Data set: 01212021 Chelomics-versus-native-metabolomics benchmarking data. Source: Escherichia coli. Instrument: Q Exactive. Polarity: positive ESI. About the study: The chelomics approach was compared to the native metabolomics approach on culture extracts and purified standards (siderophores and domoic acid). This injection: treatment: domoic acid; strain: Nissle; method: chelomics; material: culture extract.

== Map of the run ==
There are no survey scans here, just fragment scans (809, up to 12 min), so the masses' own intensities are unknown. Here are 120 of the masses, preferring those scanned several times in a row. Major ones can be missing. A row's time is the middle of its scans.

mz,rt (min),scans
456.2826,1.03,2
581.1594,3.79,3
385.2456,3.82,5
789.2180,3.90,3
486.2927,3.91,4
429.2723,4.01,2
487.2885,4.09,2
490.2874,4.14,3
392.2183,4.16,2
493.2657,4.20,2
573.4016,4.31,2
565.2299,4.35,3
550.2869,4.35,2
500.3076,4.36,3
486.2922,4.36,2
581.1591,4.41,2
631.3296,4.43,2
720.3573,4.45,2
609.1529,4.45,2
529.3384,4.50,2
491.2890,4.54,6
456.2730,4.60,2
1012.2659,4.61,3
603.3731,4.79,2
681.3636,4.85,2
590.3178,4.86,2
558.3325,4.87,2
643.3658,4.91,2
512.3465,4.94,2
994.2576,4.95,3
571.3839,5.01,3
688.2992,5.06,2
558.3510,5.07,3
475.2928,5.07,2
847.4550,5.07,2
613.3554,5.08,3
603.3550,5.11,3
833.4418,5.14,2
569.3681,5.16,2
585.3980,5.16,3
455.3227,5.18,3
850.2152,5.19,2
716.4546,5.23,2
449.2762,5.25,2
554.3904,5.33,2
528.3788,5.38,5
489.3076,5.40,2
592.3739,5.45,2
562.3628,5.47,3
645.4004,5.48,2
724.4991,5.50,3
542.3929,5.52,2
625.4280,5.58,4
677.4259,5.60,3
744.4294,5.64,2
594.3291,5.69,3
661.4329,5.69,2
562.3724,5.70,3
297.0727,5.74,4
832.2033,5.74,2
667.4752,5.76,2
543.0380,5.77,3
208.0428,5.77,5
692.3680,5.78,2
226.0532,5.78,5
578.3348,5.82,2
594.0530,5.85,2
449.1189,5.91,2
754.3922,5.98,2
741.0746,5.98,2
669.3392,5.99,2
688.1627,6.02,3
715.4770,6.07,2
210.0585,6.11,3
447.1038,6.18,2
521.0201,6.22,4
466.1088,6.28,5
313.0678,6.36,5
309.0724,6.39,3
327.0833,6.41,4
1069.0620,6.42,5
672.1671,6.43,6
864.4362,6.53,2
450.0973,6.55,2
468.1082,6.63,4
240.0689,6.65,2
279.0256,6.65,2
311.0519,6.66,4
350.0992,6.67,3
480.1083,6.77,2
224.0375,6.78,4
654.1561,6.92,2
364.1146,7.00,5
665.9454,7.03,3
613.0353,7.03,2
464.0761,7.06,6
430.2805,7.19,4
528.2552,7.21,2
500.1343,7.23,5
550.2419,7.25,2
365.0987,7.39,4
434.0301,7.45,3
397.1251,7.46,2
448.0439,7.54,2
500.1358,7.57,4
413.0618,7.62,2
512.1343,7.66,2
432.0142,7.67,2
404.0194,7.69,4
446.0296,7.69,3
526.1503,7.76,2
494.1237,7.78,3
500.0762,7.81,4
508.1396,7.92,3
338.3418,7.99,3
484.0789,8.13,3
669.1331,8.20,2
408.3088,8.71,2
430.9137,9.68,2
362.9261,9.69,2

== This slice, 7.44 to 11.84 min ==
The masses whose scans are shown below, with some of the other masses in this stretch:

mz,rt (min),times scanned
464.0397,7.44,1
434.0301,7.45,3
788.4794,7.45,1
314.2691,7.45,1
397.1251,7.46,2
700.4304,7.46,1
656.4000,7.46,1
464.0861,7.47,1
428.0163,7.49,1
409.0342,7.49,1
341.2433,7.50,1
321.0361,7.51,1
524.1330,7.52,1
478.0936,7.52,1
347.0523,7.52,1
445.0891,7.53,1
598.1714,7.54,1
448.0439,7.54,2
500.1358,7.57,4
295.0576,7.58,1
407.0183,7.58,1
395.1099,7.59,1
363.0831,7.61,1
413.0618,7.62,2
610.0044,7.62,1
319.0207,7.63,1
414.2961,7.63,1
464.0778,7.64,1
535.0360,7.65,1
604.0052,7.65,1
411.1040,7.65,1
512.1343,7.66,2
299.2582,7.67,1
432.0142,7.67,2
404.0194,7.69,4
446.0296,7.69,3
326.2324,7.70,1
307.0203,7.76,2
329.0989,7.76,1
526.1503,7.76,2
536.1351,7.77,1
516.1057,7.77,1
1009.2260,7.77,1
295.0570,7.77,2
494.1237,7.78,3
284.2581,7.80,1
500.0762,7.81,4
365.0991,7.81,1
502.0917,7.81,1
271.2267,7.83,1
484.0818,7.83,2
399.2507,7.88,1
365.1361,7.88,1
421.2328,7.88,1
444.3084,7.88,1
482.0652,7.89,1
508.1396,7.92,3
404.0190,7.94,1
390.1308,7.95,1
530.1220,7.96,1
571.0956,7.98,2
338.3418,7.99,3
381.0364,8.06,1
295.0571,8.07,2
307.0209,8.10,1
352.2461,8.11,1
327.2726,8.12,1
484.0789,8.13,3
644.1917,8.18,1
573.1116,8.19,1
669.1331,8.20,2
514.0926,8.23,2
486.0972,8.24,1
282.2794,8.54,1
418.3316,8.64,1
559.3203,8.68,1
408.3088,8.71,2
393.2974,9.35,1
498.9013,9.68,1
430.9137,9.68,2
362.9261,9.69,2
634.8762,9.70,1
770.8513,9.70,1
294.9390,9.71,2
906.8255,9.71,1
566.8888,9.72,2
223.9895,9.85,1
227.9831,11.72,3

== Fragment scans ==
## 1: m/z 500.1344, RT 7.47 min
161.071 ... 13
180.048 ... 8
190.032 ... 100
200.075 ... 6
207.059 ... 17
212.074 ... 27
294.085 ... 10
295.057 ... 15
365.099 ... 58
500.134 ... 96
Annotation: Ion C21H30N3O5S3+, likely [M+H]+ of C21H29N3O5S3; structure open. Estimated probability 0.75.
Assigned peaks:
- 161.071: C9H9N2O+
- 180.048: C9H10NOS+
- 190.032: C10H8NOS+
- 200.075: C9H14NO2S+
- 207.059: C10H11N2OS+
- 212.074: C10H14NO2S+
- 294.085: C11H20NO4S2+
- 295.057: C13H15N2O2S2+
- 365.099: C17H21N2O3S2+
- 500.134: precursor

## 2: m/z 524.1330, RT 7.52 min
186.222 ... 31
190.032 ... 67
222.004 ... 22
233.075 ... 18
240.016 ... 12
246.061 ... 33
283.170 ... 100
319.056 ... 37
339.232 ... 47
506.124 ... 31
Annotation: Neutral losses: H2O to 506.124. Candidate ion formulas, none certain: C24H31NO6PS2+ 0.46.

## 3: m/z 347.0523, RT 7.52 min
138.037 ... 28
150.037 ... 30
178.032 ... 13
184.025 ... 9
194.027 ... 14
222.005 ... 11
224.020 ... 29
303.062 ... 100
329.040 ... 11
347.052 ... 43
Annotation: Neutral losses: CO2 to 303.062. Candidate ion formulas, none certain: C16H15N2O3S2+ 0.50. Top candidate: [M+H]+ of C16H14N2O3S2. Under C16H15N2O3S2+: fragment formulas: 303.062 C15H15N2OS2+, 224.020 C10H10NOS2+, 222.005 C10H8NOS2+, 194.027 C9H8NO2S+, 184.025 C8H10NS2+, 178.032 C9H8NOS+, 150.037 C8H8NS+, 138.037 C7H8NS+.

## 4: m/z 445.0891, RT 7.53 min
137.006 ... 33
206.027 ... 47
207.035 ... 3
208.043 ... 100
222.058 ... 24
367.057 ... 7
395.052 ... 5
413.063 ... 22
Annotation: Best ion formula, uncertain: C21H21N2O5S2+. Estimated probability 0.84.
Assigned peaks:
- 137.006: C7H5OS+
- 206.027: C10H8NO2S+
- 208.043: C10H10NO2S+
- 222.058: C11H12NO2S+
- 367.057: C19H15N2O2S2+ (C2H6O3 lost)
- 395.052: C20H15N2O3S2+
- 413.063: C20H17N2O4S2+ (CH4O lost)

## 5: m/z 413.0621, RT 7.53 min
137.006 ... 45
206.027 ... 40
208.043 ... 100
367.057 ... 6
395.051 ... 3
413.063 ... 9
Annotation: Reads as iron adduct ion (FeC12H23NO11+). Estimated probability 0.50.

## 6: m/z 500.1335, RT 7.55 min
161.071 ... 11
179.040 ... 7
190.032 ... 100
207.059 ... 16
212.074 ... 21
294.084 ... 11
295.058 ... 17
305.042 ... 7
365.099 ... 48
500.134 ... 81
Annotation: Ion C21H30N3O5S3+, likely [M+H]+ of C21H29N3O5S3; structure open. Estimated probability 0.74.
Assigned peaks:
- 161.071: C9H9N2O+
- 190.032: C10H8NOS+
- 207.059: C10H11N2OS+
- 212.074: C10H14NO2S+
- 294.084: C11H20NO4S2+
- 295.058: C13H15N2O2S2+
- 305.042: C14H13N2O2S2+
- 365.099: C17H21N2O3S2+
- 500.134: precursor

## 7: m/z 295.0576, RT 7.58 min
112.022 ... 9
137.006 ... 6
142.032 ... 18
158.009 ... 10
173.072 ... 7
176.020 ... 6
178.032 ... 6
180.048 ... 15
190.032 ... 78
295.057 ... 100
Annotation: Ion C13H15N2O2S2+, likely [M+H]+ of C13H14N2O2S2; structure open. Estimated probability 0.91.
Possible structures for C13H14N2O2S2 [M+H]+ (probability):
- O=CC1CSC(C2CSC(c3ccccc3O)=N2)N1 (in silico) (0.20)
- not listed (0.80)
Assigned peaks:
- 112.022: C5H6NS+
- 137.006: C7H5OS+
- 142.032: C6H8NOS+
- 158.009: C6H8NS2+
- 173.072: C10H9N2O+
- 176.020: C6H10NOS2+
- 178.032: C9H8NOS+
- 180.048: C9H10NOS+
- 190.032: C10H8NOS+
- 295.057: precursor

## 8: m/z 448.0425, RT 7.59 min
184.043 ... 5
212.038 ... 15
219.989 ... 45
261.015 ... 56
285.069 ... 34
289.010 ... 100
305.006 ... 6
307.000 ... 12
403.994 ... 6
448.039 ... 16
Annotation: Ion C19H18N3O4S3+, likely [M+H]+ of C19H17N3O4S3; structure open. Estimated probability 0.95.
Assigned peaks:
- 184.043: C8H10NO2S+
- 212.038: C9H10NO3S+
- 219.989: C10H6NOS2+
- 261.015: C12H9N2OS2+
- 285.069: C15H13N2O2S+
- 289.010: C13H9N2O2S2+
- 305.006: C13H9N2O3S2+

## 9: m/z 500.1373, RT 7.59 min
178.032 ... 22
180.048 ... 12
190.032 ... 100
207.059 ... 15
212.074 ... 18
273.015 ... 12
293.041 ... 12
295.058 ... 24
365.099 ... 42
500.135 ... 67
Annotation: Ion C21H30N3O5S3+, likely [M+H]+ of C21H29N3O5S3; structure open. Estimated probability 0.72.
Assigned peaks:
- 178.032: C9H8NOS+
- 180.048: C9H10NOS+
- 190.032: C10H8NOS+
- 207.059: C10H11N2OS+
- 212.074: C10H14NO2S+
- 273.015: C13H9N2OS2+
- 293.041: C13H13N2O2S2+
- 295.058: C13H15N2O2S2+
- 365.099: C17H21N2O3S2+
- 500.135: precursor

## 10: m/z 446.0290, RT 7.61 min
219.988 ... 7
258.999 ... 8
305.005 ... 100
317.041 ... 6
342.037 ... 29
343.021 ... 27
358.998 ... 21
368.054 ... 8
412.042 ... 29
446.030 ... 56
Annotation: Best ion formula, uncertain: C19H16N3O4S3+. Estimated probability 0.71.
Assigned peaks:
- 219.988: C10H6NOS2+
- 258.999: C12H7N2OS2+
- 305.005: C13H9N2O3S2+
- 317.041: C15H13N2O2S2+
- 342.037: C16H12N3O2S2+
- 343.021: C16H11N2O3S2+
- 358.998: C16H11N2O2S3+ (C3H5NO2 lost)
- 368.054: C18H14N3O2S2+ (CH2O2S lost)
- 412.042: C19H14N3O4S2+ (H2S lost)
- 446.030: precursor

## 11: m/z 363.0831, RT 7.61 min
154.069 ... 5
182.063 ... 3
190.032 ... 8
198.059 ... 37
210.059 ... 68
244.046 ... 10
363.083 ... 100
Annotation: Ion C17H19N2O3S2+, likely [M+H]+ of C17H18N2O3S2; structure open. Estimated probability 0.82.
Assigned peaks:
- 154.069: C8H12NS+
- 182.063: C9H12NOS+
- 190.032: C10H8NOS+
- 198.059: C9H12NO2S+
- 210.059: C10H12NO2S+
- 244.046: C10H14NO2S2+
- 363.083: precursor

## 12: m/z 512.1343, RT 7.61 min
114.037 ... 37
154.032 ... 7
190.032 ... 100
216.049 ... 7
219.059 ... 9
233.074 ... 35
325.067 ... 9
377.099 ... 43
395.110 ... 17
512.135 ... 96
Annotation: Ion C22H30N3O5S3+, likely [M+H]+ of C22H29N3O5S3; structure open. This scan alone may not settle the call. Estimated probability 0.74.
Assigned peaks:
- 114.037: C5H8NS+
- 154.032: C7H8NOS+
- 190.032: C10H8NOS+
- 216.049: C12H10NOS+
- 219.059: C11H11N2OS+
- 233.074: C12H13N2OS+
- 325.067: C14H17N2O3S2+
- 377.099: C18H21N2O3S2+
- 395.110: C18H23N2O4S2+
- 512.135: precursor

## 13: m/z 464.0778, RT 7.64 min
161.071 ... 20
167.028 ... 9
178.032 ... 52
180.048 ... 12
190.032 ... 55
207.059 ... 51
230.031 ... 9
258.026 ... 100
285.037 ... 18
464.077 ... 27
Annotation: Ion C20H22N3O4S3+, likely [M+H]+ of C20H21N3O4S3; structure open. Estimated probability 0.82.
Assigned peaks:
- 161.071: C9H9N2O+
- 167.028: C7H7N2OS+
- 178.032: C9H8NOS+
- 180.048: C9H10NOS+
- 190.032: C10H8NOS+
- 207.059: C10H11N2OS+
- 230.031: C9H12NO2S2+
- 258.026: C10H12NO3S2+
- 464.077: precursor

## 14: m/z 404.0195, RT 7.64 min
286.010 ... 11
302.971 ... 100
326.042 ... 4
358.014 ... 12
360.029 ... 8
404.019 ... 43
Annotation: Ion C17H14N3O3S3+, likely [M+H]+ of C17H13N3O3S3; structure open. Estimated probability 0.76.
Possible structures for C17H13N3O3S3 [M+H]+ (probability):
- CC1(C(=O)O)CSC(c2csc(-c3csc(-c4ccccc4O)n3)n2)=N1 (in silico) (0.15)
- not listed (0.85)
Assigned peaks:
- 286.010: C13H8N3OS2+
- 302.971: C13H7N2OS3+
- 326.042: C16H12N3OS2+ (CH2O2S lost)
- 358.014: C16H12N3OS3+ (CH2O2 lost)
- 360.029: C16H14N3OS3+ (CO2 lost)
- 404.019: precursor

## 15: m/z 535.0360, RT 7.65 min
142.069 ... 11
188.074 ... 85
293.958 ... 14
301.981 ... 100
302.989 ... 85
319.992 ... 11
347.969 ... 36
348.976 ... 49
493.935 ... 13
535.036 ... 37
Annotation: Likely inorganic or metal-containing ion. This scan alone may not settle the call. Estimated probability 0.74.

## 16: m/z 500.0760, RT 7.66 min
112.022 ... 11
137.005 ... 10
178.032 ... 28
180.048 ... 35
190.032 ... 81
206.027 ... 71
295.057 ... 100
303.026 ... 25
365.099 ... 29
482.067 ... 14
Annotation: Neutral losses: H2O to 482.067. Candidate ion formulas, none certain: C22H18N3O9S+ 0.17.

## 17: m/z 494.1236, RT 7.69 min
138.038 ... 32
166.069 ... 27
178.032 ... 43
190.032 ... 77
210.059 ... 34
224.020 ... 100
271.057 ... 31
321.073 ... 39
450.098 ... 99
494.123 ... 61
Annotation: Ion C22H28N3O4S3+, likely [M+H]+ of C22H27N3O4S3; structure open. This scan alone may not settle the call. Estimated probability 0.75.
Assigned peaks:
- 138.038: C7H8NS+
- 166.069: C9H12NS+
- 178.032: C9H8NOS+
- 190.032: C10H8NOS+
- 210.059: C10H12NO2S+
- 224.020: C10H10NOS2+
- 321.073: C15H17N2O2S2+
- 450.098: C20H24N3O3S3+ (C2H4O lost)
- 494.123: precursor

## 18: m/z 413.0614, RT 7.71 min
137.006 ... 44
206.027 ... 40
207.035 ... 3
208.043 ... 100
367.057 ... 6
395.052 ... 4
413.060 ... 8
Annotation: Reads as iron adduct ion (FeC12H23NO11+). Estimated probability 0.50.

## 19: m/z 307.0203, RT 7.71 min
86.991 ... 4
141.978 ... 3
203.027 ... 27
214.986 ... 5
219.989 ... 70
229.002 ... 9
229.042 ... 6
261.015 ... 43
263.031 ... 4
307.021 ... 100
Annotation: [M+H]+ of C13H10N2O3S2; best candidate, uncertain: O=C(O)C1CSC(c2csc(-c3ccccc3O)n2)=N1. Estimated probability 0.53. Class: Carboxylic acids and derivatives.
Possible structures for C13H10N2O3S2 [M+H]+ (probability):
- O=C(O)C1CSC(c2csc(-c3ccccc3O)n2)=N1 (0.53)
- C=COc1ccc2nc(C3=NC(C(=O)O)CS3)sc2c1 (0.06)
- O=C(O)C1CSC(C=Cc2nc3ccc(O)cc3s2)=N1 (0.03)
- not listed (0.38)
Assigned peaks:
- 86.991: C3H3OS+
- 141.978: C5H4NS2+
- 203.027: C10H7N2OS+
- 219.989: C10H6NOS2+ (C3H5NO2 lost)
- 229.002: C12H7NS2+•
- 229.042: C12H9N2OS+ (CH2O2S lost)
- 261.015: C12H9N2OS2+ (CH2O2 lost)
- 263.031: C12H11N2OS2+ (CO2 lost)
- 307.021: precursor

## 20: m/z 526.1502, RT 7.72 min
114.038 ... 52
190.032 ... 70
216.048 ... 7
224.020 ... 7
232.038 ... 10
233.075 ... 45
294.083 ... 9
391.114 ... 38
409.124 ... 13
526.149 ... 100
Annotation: Ion C23H32N3O5S3+, likely [M+H]+ of C23H31N3O5S3; structure open. Estimated probability 0.75. Class: Carboxylic acids and derivatives.
Assigned peaks:
- 114.038: C5H8NS+
- 190.032: C10H8NOS+
- 224.020: C10H10NOS2+
- 232.038: C7H10N3O4S+
- 233.075: C12H13N2OS+
- 294.083: C11H20NO4S2+
- 391.114: C19H23N2O3S2+
- 409.124: C19H25N2O4S2+
- 526.149: precursor

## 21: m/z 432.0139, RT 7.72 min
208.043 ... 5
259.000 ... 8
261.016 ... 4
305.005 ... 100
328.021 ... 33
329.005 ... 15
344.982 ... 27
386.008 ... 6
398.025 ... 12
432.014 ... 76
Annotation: Neutral losses: H2S to 398.025. Candidate ion formulas, none certain: C17H10N3O9S+ 0.48.

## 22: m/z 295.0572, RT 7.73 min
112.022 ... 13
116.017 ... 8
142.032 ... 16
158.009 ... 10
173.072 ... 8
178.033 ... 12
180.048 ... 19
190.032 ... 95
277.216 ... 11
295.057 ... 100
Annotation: Ion C13H15N2O2S2+, likely [M+H]+ of C13H14N2O2S2; structure open. Estimated probability 0.90.
Possible structures for C13H14N2O2S2 [M+H]+ (probability):
- O=CC1CSC(C2CSC(c3ccccc3O)=N2)N1 (in silico) (0.20)
- not listed (0.80)
Assigned peaks:
- 112.022: C5H6NS+
- 116.017: C4H6NOS+
- 142.032: C6H8NOS+
- 158.009: C6H8NS2+
- 173.072: C10H9N2O+
- 178.033: C9H8NOS+
- 180.048: C9H10NOS+
- 190.032: C10H8NOS+
- 295.057: precursor

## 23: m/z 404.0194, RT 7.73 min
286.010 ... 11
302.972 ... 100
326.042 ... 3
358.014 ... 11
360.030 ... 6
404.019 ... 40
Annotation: Ion C17H14N3O3S3+, likely [M+H]+ of C17H13N3O3S3; structure open. Estimated probability 0.76.
Possible structures for C17H13N3O3S3 [M+H]+ (probability):
- CC1(C(=O)O)CSC(c2csc(-c3csc(-c4ccccc4O)n3)n2)=N1 (in silico) (0.15)
- not listed (0.85)
Assigned peaks:
- 286.010: C13H8N3OS2+
- 302.972: C13H7N2OS3+
- 358.014: C16H12N3OS3+ (CH2O2 lost)
- 360.030: C16H14N3OS3+ (CO2 lost)
- 404.019: precursor

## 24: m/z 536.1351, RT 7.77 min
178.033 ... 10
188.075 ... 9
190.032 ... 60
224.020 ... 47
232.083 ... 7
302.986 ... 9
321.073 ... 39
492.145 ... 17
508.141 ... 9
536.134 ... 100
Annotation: Neutral losses: CO to 508.141, CO2 to 492.145.

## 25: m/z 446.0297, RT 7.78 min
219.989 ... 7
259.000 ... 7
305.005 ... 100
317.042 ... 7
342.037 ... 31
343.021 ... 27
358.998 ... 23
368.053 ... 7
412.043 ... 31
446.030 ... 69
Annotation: Best ion formula, uncertain: C19H16N3O4S3+. Estimated probability 0.71.
Assigned peaks:
- 219.989: C10H6NOS2+
- 259.000: C12H7N2OS2+
- 305.005: C13H9N2O3S2+
- 317.042: C15H13N2O2S2+
- 342.037: C16H12N3O2S2+
- 343.021: C16H11N2O3S2+
- 358.998: C16H11N2O2S3+ (C3H5NO2 lost)
- 368.053: C18H14N3O2S2+ (CH2O2S lost)
- 412.043: C19H14N3O4S2+ (H2S lost)
- 446.030: precursor

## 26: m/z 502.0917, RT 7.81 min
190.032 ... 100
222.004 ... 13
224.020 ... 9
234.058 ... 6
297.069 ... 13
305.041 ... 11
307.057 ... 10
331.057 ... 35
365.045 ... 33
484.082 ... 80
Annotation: Neutral losses: H2O to 484.082. Candidate ion formulas, none certain: C22H20N3O9S+ 0.24.

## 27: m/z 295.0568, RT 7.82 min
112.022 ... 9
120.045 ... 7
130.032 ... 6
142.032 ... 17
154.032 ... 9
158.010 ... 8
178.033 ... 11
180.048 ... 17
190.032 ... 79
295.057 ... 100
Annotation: Ion C13H15N2O2S2+, likely [M+H]+ of C13H14N2O2S2; structure open. Estimated probability 0.93.
Possible structures for C13H14N2O2S2 [M+H]+ (probability):
- O=CC1CSC(C2CSC(c3ccccc3O)=N2)N1 (in silico) (0.20)
- not listed (0.80)
Assigned peaks:
- 112.022: C5H6NS+
- 120.045: C7H6NO+
- 130.032: C5H8NOS+
- 142.032: C6H8NOS+
- 154.032: C7H8NOS+
- 158.010: C6H8NS2+
- 178.033: C9H8NOS+
- 180.048: C9H10NOS+
- 190.032: C10H8NOS+
- 295.057: precursor

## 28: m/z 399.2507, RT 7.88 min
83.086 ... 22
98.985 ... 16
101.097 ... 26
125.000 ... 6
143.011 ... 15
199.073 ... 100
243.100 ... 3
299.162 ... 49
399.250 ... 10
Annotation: Tri(butoxyethyl)phosphate, C18H39O7P, [M+H]+, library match (level 2). SMILES CCCCOCCOP(=O)(OCCOCCCC)OCCOCCCC. Belongs to Organic acids and derivatives > Organic phosphoric acids and derivatives.
Assigned peaks:
- 83.086: C6H11+
- 98.985: H4O4P+
- 101.097: C6H13O+
- 125.000: C2H6O4P+
- 143.011: C2H8O5P+
- 199.073: C6H16O5P+
- 243.100: C8H20O6P+
- 299.162: C12H28O6P+
- 399.250: precursor

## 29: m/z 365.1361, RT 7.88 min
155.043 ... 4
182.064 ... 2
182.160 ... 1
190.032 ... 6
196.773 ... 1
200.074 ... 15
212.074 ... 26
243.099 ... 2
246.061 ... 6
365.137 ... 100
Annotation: Candidate ion formulas, none certain: C18H25N2O2S2+ 0.39.

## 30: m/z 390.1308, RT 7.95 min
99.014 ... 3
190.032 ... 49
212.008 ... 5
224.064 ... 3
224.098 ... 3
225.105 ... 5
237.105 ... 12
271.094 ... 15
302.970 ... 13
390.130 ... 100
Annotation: Best ion formula, uncertain: C19H24N3O2S2+. Estimated probability 0.59.
Assigned peaks:
- 190.032: C10H8NOS+
- 212.008: C8H8N2OS2+•
- 237.105: C12H17N2OS+
- 271.094: C12H19N2OS2+
- 390.130: precursor

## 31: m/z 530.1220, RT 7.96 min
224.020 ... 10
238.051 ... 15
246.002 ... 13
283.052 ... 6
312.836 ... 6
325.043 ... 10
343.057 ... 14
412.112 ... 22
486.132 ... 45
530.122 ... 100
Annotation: Ion C23H29N3NaO4S3+, likely [M+Na]+ of C23H29N3O4S3; structure open. Estimated probability 0.79. Class: Carboxylic acids and derivatives. This ion alone may not settle the call.
Assigned peaks:
- 224.020: C10H10NOS2+
- 325.043: C15H14N2NaOS2+
- 486.132: C22H29N3NaO2S3+ (CO2 lost)
- 530.122: precursor

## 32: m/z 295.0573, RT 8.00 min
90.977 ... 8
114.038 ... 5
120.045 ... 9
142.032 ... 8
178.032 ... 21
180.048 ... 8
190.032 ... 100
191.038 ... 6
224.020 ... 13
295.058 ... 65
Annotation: Ion C13H15N2O2S2+, likely [M+H]+ of C13H14N2O2S2; structure open. Estimated probability 0.92.
Possible structures for C13H14N2O2S2 [M+H]+ (probability):
- O=CC1CSC(C2CSC(c3ccccc3O)=N2)N1 (in silico) (0.20)
- not listed (0.80)
Assigned peaks:
- 114.038: C5H8NS+
- 120.045: C7H6NO+
- 142.032: C6H8NOS+
- 178.032: C9H8NOS+
- 180.048: C9H10NOS+
- 190.032: C10H8NOS+
- 224.020: C10H10NOS2+ (C3H5NO lost)
- 295.058: precursor

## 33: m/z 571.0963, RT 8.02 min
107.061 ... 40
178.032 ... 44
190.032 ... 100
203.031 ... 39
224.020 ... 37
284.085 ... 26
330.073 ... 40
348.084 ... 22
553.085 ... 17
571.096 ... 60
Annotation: Neutral losses: H2O to 553.085. Small ions: 107.061 C6H7N2+.

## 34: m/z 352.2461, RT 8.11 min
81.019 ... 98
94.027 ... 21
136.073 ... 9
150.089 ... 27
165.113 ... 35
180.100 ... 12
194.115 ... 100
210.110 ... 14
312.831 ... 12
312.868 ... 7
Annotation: Ion C18H35NNaO4+, likely [M+Na]+ of C18H35NO4; structure open. Estimated probability 0.77.
Possible structures for C18H35NO4 [M+Na]+ (probability):
- CCCCCCCCC1OOC(CCCCCCCC(N)=O)O1 (in silico) (0.19)
- not listed (0.81)
Assigned peaks:
- 94.027: C3H5NNaO+
- 136.073: C6H11NNaO+
- 150.089: C7H13NNaO+
- 165.113: C7H17O4+
- 180.100: C8H15NNaO2+
- 194.115: C9H17NNaO2+
- 210.110: C9H17NNaO3+

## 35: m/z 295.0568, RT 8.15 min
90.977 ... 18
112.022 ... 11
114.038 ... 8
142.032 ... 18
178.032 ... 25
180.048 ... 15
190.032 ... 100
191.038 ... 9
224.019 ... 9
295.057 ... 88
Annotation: Ion C13H15N2O2S2+, likely [M+H]+ of C13H14N2O2S2; structure open. Estimated probability 0.91.
Possible structures for C13H14N2O2S2 [M+H]+ (probability):
- O=CC1CSC(C2CSC(c3ccccc3O)=N2)N1 (in silico) (0.20)
- not listed (0.80)
Assigned peaks:
- 112.022: C5H6NS+
- 114.038: C5H8NS+
- 142.032: C6H8NOS+
- 178.032: C9H8NOS+
- 180.048: C9H10NOS+
- 190.032: C10H8NOS+
- 224.019: C10H10NOS2+ (C3H5NO lost)
- 295.057: precursor

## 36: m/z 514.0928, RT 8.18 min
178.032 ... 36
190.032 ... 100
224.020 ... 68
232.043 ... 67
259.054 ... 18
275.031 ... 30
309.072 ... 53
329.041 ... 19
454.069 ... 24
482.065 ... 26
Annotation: Ion C24H24N3O4S3+, likely [M+H]+ of C24H23N3O4S3; structure open. Estimated probability 0.99.
Assigned peaks:
- 178.032: C9H8NOS+
- 190.032: C10H8NOS+
- 224.020: C10H10NOS2+
- 275.031: C13H11N2OS2+
- 329.041: C16H13N2O2S2+
- 482.065: C23H20N3O3S3+ (CH4O lost)

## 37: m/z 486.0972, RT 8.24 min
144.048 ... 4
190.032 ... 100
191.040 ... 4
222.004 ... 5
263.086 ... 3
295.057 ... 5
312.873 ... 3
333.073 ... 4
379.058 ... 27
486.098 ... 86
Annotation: Ion C23H24N3O3S3+, likely [M+H]+ of C23H23N3O3S3; structure open. Estimated probability 0.74.
Assigned peaks:
- 190.032: C10H8NOS+
- 222.004: C10H8NOS2+
- 379.058: C20H15N2O2S2+
- 486.098: precursor

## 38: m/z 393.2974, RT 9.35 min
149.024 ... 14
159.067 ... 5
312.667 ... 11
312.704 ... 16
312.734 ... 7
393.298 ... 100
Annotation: Best ion formula, uncertain: C22H42NaO4+.

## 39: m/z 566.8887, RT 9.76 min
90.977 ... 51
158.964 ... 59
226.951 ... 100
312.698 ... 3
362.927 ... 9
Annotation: Likely salt cluster ion. Estimated probability 0.80.

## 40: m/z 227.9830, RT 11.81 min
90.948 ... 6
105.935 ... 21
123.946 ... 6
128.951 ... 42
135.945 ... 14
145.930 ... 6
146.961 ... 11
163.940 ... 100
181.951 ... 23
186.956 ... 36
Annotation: Likely inorganic or metal-containing ion. Estimated probability 0.80.

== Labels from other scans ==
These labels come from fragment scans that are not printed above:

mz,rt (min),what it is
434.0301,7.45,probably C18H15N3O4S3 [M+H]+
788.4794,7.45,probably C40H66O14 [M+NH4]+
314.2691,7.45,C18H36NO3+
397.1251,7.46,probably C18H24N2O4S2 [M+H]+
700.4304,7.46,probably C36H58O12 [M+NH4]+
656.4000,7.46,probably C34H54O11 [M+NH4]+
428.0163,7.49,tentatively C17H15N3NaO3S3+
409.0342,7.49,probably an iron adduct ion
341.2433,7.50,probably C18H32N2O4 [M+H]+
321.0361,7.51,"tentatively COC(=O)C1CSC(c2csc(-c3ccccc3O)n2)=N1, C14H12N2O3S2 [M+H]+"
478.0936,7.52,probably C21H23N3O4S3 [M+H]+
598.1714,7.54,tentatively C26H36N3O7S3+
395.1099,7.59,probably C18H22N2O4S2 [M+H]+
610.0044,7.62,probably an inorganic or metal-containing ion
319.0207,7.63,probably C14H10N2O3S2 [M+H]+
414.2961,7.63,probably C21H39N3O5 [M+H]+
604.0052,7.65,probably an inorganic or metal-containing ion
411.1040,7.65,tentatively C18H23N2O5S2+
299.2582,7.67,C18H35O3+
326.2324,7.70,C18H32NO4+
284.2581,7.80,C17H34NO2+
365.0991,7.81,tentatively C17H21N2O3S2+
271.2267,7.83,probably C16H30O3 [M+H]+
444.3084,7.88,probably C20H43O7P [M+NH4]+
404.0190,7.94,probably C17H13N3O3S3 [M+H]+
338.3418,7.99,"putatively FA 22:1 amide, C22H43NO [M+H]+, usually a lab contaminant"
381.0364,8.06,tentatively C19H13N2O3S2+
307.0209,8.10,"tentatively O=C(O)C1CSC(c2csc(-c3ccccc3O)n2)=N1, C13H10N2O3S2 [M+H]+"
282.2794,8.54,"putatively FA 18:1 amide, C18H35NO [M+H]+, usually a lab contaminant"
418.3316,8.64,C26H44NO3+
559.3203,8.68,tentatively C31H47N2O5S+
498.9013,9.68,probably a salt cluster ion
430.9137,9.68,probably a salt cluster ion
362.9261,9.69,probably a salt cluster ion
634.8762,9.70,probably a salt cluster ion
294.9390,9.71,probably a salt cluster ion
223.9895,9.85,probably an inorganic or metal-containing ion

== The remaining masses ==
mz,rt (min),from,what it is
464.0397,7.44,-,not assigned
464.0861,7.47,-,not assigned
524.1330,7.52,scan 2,not assigned
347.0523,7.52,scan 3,not assigned
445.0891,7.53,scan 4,tentatively C21H21N2O5S2+
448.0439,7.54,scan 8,probably C19H17N3O4S3 [M+H]+
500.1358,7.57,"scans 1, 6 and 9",probably C21H29N3O5S3 [M+H]+
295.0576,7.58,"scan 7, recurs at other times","probably C13H14N2O2S2 [M+H]+ (perhaps background, or a peak's tail)"
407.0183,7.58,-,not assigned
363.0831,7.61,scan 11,probably C17H18N2O3S2 [M+H]+
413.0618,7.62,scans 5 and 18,probably an iron adduct ion
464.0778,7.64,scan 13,probably C20H21N3O4S3 [M+H]+
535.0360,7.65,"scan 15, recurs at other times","probably an inorganic or metal-containing ion (perhaps background, or a peak's tail)"
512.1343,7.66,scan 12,probably C22H29N3O5S3 [M+H]+
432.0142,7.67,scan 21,not assigned
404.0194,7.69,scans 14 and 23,probably C17H13N3O3S3 [M+H]+
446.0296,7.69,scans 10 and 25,tentatively C19H16N3O4S3+
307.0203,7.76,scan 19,"tentatively O=C(O)C1CSC(c2csc(-c3ccccc3O)n2)=N1, C13H10N2O3S2 [M+H]+"
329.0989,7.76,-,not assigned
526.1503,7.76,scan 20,probably C23H31N3O5S3 [M+H]+
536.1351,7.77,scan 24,not assigned
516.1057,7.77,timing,probably [M+Na]+ of the molecule that gives 494.1237 (C22H27N3O4S3)
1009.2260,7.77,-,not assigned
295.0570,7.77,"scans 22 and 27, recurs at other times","probably C13H14N2O2S2 [M+H]+ (perhaps background, or a peak's tail)"
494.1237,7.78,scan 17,probably C22H27N3O4S3 [M+H]+
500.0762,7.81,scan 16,not assigned
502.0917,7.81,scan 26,not assigned
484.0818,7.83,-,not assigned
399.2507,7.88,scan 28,"putatively Tri(butoxyethyl)phosphate, C18H39O7P [M+H]+, usually a lab contaminant"
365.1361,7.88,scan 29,not assigned
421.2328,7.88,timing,"probably [M+Na]+ of the molecule that gives 399.2507 (putatively Tri(butoxyethyl)phosphate), usually a lab contaminant"
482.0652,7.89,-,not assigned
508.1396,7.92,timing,probably [M+H]+ of the molecule that gives 530.1220 (C23H29N3O4S3)
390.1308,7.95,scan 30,tentatively C19H24N3O2S2+
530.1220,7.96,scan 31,probably C23H29N3O4S3 [M+Na]+
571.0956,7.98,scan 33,not assigned
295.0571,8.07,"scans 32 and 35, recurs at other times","probably C13H14N2O2S2 [M+H]+ (perhaps background, or a peak's tail)"
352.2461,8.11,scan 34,probably C18H35NO4 [M+Na]+
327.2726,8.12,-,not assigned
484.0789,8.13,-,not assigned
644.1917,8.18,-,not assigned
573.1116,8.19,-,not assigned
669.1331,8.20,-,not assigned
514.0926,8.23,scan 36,probably C24H23N3O4S3 [M+H]+
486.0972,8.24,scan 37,probably C23H23N3O3S3 [M+H]+
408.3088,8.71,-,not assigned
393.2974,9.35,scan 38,tentatively C22H42NaO4+
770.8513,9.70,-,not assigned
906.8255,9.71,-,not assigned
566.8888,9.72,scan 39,probably a salt cluster ion
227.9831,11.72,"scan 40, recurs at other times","probably an inorganic or metal-containing ion (perhaps background, or a peak's tail)"

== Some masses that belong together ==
- At 7.78 min, 2 masses probably come from one molecule, C22H27N3O4S3: 494.1237 [M+H]+ and 516.1057 [M+Na]+.
- At 7.88 min, 2 masses probably come from one molecule, putatively Tri(butoxyethyl)phosphate (C18H39O7P), usually a lab contaminant: 399.2507 [M+H]+ and 421.2328 [M+Na]+.
- At 7.96 min, 2 masses probably come from one molecule, C23H29N3O4S3: 530.1220 [M+Na]+ and 508.1396 [M+H]+.